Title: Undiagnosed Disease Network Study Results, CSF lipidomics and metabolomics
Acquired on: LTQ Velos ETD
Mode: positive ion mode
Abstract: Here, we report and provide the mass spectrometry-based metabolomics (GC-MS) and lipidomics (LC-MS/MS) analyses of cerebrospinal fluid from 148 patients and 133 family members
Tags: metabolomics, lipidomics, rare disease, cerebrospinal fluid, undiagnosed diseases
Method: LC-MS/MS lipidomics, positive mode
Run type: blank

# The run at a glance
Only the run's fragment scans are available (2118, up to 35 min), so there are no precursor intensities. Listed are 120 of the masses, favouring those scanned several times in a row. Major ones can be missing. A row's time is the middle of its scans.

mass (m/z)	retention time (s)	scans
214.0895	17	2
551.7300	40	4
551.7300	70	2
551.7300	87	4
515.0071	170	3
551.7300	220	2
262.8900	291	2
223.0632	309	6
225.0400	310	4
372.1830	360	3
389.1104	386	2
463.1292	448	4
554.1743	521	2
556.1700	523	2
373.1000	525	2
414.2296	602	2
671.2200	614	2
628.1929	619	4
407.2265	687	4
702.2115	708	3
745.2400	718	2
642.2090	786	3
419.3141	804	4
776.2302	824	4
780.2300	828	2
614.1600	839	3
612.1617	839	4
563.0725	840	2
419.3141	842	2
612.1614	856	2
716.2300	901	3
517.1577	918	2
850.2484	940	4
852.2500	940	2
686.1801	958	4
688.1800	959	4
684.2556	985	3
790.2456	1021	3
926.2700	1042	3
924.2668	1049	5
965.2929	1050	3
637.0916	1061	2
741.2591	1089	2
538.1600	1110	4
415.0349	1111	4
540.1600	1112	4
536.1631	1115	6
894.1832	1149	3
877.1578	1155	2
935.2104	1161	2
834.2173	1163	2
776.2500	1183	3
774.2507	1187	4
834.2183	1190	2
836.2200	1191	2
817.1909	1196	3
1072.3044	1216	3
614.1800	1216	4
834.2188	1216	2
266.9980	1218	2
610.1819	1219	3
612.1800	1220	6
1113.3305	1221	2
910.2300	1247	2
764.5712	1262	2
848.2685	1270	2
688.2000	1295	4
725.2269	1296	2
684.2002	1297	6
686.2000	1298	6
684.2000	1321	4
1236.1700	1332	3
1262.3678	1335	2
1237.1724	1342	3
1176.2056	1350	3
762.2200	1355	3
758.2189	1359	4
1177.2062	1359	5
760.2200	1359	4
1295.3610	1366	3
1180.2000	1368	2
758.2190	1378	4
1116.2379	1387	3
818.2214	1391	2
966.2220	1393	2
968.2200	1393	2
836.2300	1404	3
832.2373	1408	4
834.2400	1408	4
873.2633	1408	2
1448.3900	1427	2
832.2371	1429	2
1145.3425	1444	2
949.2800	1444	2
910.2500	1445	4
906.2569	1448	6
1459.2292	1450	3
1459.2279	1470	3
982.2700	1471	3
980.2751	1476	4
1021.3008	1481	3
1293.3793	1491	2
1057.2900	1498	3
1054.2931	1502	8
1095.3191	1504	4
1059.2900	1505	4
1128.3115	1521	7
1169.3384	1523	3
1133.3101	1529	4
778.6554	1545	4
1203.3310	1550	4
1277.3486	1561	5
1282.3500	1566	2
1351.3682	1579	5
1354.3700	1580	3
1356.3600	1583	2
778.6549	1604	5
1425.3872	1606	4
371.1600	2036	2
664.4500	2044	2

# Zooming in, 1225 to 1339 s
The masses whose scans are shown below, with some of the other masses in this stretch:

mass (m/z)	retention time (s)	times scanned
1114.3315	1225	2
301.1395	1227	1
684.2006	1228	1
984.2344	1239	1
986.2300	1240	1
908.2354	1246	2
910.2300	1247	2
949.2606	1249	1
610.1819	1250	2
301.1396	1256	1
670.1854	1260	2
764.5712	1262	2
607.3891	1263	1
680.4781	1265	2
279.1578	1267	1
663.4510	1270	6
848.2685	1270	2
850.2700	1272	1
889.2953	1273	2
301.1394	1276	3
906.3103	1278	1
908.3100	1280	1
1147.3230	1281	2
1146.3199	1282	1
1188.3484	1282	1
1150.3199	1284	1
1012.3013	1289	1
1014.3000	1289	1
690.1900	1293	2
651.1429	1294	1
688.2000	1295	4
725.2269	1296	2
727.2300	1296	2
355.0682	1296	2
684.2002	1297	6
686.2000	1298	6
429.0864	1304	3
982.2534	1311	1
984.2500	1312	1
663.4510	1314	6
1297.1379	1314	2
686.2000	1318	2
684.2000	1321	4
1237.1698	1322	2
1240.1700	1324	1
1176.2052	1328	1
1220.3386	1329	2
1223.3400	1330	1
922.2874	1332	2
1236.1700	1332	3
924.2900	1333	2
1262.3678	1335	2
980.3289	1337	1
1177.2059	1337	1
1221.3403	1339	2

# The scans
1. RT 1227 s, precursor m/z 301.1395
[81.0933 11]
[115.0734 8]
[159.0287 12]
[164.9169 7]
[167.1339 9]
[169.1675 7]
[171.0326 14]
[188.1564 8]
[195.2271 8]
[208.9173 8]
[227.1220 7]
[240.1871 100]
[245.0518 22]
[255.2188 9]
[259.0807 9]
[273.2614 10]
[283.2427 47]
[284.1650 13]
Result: Tentative composition C16H22NaO4+. This ion alone may not settle the call.

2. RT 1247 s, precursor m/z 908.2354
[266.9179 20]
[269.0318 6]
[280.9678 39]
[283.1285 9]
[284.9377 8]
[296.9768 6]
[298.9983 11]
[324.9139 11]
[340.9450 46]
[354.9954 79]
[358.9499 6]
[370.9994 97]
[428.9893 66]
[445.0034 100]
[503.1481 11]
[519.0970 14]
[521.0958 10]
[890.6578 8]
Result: Likely siloxane background ion. This scan alone may not settle the call.

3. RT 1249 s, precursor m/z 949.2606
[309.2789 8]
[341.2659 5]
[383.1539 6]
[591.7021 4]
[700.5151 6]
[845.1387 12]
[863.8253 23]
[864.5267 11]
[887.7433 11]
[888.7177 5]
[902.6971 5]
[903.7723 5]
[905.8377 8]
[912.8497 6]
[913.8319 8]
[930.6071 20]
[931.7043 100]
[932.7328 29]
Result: Tentative composition C43H49O24+. Much of the strong signal is not assigned to this ion.

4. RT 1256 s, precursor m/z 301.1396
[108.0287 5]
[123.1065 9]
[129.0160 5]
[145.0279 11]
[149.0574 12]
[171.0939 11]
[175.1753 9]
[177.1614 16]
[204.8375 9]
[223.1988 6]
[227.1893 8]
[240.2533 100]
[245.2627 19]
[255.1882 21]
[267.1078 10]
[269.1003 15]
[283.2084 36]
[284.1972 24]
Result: Tentative composition C16H22NaO4+. This ion alone may not settle the call.

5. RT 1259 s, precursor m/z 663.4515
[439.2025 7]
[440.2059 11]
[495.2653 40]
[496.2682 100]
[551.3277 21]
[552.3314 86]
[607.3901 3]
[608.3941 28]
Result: Likely Tris(2,4-di-tert-butylphenyl)phosphate, CC(C)(C)c1ccc(OP(=O)(Oc2ccc(C(C)(C)C)cc2C(C)(C)C)Oc2ccc(C(C)(C)C)cc2C(C)(C)C)c(C(C)(C)C)c1 (C42H63O4P, [M+H]+).

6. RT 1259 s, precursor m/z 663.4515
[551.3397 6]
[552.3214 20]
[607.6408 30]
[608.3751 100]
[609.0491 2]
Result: Ion formula C42H64O4P+; adduct and structure open. This scan alone may not settle the call. Much of the strong signal is not assigned to this ion.

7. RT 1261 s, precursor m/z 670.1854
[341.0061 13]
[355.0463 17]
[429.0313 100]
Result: Likely siloxane background ion. This scan alone may not settle the call.

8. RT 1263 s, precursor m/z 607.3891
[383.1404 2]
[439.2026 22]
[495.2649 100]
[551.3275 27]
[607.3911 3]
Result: C38H56O4P+; most likely C38H55O4P as [M+H]+. No structure assigned. Class: Organic phosphoric acids and derivatives.
Annotated peaks: 439.2026: C26H32O4P+; 495.2649: C30H40O4P+; 551.3275: C34H48O4P+ loss of C4H8; 607.3911: precursor
Chance of each structure for C38H55O4P [M+H]+: CC(C)(C)c1ccc(OP(=O)(Oc2ccc(C(C)(C)C)cc2C(C)(C)C)Oc2ccc(C(C)(C)C)cc2C(C)(C)C)cc1 (in silico) 16%; (2-tert-butylphenyl) bis(2,4-ditert-butylphenyl) phosphate, CC(C)(C)c1ccc(OP(=O)(Oc2ccccc2C(C)(C)C)Oc2ccc(C(C)(C)C)cc2C(C)(C)C)c(C(C)(C)C)c1 4%; not listed 80%

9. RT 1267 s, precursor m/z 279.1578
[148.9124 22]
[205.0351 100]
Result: Ion formula C16H23O4+; adduct and structure open. This scan alone may not settle the call. Much of the strong signal is not assigned to this ion.

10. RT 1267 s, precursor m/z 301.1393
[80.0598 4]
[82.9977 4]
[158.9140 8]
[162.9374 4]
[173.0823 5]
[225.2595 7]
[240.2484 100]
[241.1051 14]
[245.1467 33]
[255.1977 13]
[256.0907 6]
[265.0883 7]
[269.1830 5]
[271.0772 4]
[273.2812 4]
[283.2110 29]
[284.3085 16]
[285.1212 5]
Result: Tentative composition C16H22NaO4+. This ion alone may not settle the call.

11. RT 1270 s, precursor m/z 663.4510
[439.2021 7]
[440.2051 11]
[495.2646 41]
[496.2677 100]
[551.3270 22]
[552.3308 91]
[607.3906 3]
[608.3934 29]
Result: Likely Tris(2,4-di-tert-butylphenyl)phosphate, CC(C)(C)c1ccc(OP(=O)(Oc2ccc(C(C)(C)C)cc2C(C)(C)C)Oc2ccc(C(C)(C)C)cc2C(C)(C)C)c(C(C)(C)C)c1 (C42H63O4P, [M+H]+).

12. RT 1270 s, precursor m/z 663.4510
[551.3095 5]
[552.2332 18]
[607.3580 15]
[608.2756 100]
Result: Ion formula C42H64O4P+; adduct and structure open. This scan alone may not settle the call. Much of the strong signal is not assigned to this ion.

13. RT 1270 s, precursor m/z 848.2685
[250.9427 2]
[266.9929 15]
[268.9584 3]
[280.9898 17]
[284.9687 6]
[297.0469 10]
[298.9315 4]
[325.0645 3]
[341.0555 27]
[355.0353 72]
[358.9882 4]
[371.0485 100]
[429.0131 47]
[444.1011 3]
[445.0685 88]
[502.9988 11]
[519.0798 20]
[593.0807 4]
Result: Likely siloxane background ion. This scan alone may not settle the call.

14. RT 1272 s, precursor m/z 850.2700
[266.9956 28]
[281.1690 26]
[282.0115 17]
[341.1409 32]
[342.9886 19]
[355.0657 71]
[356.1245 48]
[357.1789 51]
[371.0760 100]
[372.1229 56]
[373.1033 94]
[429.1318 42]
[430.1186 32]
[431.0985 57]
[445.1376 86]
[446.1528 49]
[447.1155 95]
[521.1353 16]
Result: Likely siloxane background ion. This scan alone may not settle the call.

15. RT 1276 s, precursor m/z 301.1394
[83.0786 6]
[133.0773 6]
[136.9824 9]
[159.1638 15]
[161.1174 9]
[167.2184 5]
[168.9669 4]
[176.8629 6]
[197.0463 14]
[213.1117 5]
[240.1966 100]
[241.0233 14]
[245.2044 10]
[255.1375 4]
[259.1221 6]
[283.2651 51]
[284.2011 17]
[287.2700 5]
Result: Tentative composition C16H22NaO4+. This scan alone may not settle the call.

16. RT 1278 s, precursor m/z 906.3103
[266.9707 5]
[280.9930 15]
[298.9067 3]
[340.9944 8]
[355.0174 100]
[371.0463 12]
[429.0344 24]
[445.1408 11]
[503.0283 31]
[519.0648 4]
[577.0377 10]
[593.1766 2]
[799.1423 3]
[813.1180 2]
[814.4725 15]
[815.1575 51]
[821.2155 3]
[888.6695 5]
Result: Likely siloxane background ion. This scan alone may not settle the call.

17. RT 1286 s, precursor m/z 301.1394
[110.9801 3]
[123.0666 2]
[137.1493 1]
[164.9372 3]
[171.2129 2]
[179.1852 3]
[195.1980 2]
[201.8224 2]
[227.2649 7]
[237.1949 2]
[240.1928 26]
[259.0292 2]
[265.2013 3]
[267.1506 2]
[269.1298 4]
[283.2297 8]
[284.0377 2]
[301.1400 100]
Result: Tentative composition C16H22NaO4+. This scan alone may not settle the call.

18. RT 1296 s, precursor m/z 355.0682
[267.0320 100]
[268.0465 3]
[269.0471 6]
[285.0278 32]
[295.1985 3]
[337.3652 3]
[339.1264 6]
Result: Likely siloxane background ion. This scan alone may not settle the call.

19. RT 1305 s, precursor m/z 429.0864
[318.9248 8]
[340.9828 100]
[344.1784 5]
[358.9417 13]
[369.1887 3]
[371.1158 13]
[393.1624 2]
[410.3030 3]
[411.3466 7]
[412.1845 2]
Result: Likely siloxane background ion. This scan alone may not settle the call.

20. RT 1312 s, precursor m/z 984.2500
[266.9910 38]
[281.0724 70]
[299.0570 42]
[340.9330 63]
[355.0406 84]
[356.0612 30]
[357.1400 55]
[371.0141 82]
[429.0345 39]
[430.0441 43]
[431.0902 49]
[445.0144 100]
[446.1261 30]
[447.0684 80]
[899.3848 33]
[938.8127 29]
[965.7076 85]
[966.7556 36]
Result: Likely siloxane background ion. This scan alone may not settle the call.

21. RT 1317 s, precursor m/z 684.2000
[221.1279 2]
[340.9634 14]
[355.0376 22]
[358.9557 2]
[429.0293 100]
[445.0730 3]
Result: Likely siloxane background ion. This scan alone may not settle the call.

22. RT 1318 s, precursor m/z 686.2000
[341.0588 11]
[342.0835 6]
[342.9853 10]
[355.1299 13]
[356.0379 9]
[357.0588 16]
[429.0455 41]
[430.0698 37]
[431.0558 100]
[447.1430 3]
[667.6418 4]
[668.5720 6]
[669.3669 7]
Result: Likely siloxane background ion. This scan alone may not settle the call.

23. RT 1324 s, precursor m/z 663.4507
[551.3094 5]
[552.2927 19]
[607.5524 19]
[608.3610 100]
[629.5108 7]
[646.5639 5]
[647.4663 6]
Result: Ion formula C42H64O4P+; adduct and structure open. This scan alone may not settle the call. Much of the strong signal is not assigned to this ion.

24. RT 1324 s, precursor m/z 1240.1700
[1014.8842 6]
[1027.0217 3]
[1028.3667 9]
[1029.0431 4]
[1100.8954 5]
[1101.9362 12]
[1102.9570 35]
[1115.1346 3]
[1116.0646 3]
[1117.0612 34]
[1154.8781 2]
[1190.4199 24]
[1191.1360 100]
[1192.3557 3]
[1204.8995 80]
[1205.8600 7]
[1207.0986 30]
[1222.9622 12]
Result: Tentative composition C76H152N4NaO6+. This ion alone may not settle the call. Much of the strong signal is not assigned to this ion.

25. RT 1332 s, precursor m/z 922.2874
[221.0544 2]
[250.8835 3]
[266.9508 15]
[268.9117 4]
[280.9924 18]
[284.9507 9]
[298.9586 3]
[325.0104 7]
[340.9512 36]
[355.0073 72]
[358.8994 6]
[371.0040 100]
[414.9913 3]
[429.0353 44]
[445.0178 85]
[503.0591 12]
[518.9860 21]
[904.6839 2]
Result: Likely siloxane background ion. This scan alone may not settle the call.

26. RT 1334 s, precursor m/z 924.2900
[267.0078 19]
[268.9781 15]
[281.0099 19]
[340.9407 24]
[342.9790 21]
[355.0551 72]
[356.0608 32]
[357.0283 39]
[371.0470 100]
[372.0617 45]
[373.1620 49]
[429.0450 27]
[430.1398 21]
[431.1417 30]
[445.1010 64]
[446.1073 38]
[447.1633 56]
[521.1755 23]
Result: Likely siloxane background ion. This scan alone may not settle the call.

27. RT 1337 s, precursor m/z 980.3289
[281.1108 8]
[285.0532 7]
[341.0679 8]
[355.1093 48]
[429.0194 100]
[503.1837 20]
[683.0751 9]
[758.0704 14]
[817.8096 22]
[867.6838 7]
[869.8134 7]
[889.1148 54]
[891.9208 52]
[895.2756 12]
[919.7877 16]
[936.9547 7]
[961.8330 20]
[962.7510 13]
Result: Likely siloxane background ion. This scan alone may not settle the call.

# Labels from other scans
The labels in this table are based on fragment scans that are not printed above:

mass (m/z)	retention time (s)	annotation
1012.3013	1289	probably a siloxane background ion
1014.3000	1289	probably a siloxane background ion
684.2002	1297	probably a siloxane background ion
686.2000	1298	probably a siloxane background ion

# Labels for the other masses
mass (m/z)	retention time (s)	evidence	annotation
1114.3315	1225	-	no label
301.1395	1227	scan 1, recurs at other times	tentatively C16H22NaO4+ (perhaps background, or a peak's tail)
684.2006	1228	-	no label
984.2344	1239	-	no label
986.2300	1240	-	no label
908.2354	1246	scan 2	probably a siloxane background ion
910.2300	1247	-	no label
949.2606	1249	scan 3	tentatively C43H49O24+ (the spectrum may be mixed)
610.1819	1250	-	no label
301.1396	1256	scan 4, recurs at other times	tentatively C16H22NaO4+ (perhaps background, or a peak's tail)
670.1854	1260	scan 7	probably a siloxane background ion
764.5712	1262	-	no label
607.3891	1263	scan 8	probably C38H55O4P [M+H]+
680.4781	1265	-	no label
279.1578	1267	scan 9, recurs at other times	probably C16H23O4+ (the spectrum may be mixed) (perhaps background, or a peak's tail)
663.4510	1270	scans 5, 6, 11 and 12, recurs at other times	likely Tris(2,4-di-tert-butylphenyl)phosphate, C42H63O4P [M+H]+, usually a lab contaminant (perhaps background, or a peak's tail)
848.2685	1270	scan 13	probably a siloxane background ion
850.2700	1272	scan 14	probably a siloxane background ion
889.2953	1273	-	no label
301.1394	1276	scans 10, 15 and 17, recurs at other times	tentatively C16H22NaO4+ (perhaps background, or a peak's tail)
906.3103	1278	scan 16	probably a siloxane background ion
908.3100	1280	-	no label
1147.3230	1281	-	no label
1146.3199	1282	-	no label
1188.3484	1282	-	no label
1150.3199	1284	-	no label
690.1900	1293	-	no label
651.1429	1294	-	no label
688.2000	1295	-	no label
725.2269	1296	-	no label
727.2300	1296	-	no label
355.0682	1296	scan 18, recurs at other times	probably a siloxane background ion (perhaps background, or a peak's tail)
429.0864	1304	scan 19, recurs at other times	probably a siloxane background ion (perhaps background, or a peak's tail)
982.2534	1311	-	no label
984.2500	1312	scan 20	probably a siloxane background ion
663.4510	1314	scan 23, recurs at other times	probably C42H64O4P+ (the spectrum may be mixed) (perhaps background, or a peak's tail)
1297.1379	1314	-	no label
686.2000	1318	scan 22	probably a siloxane background ion
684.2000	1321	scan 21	probably a siloxane background ion
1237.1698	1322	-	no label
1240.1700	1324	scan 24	tentatively C76H152N4NaO6+ (the spectrum may be mixed)
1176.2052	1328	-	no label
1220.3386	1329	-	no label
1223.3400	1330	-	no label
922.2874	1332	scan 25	probably a siloxane background ion
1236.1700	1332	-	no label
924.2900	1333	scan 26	probably a siloxane background ion
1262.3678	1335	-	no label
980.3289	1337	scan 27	probably a siloxane background ion
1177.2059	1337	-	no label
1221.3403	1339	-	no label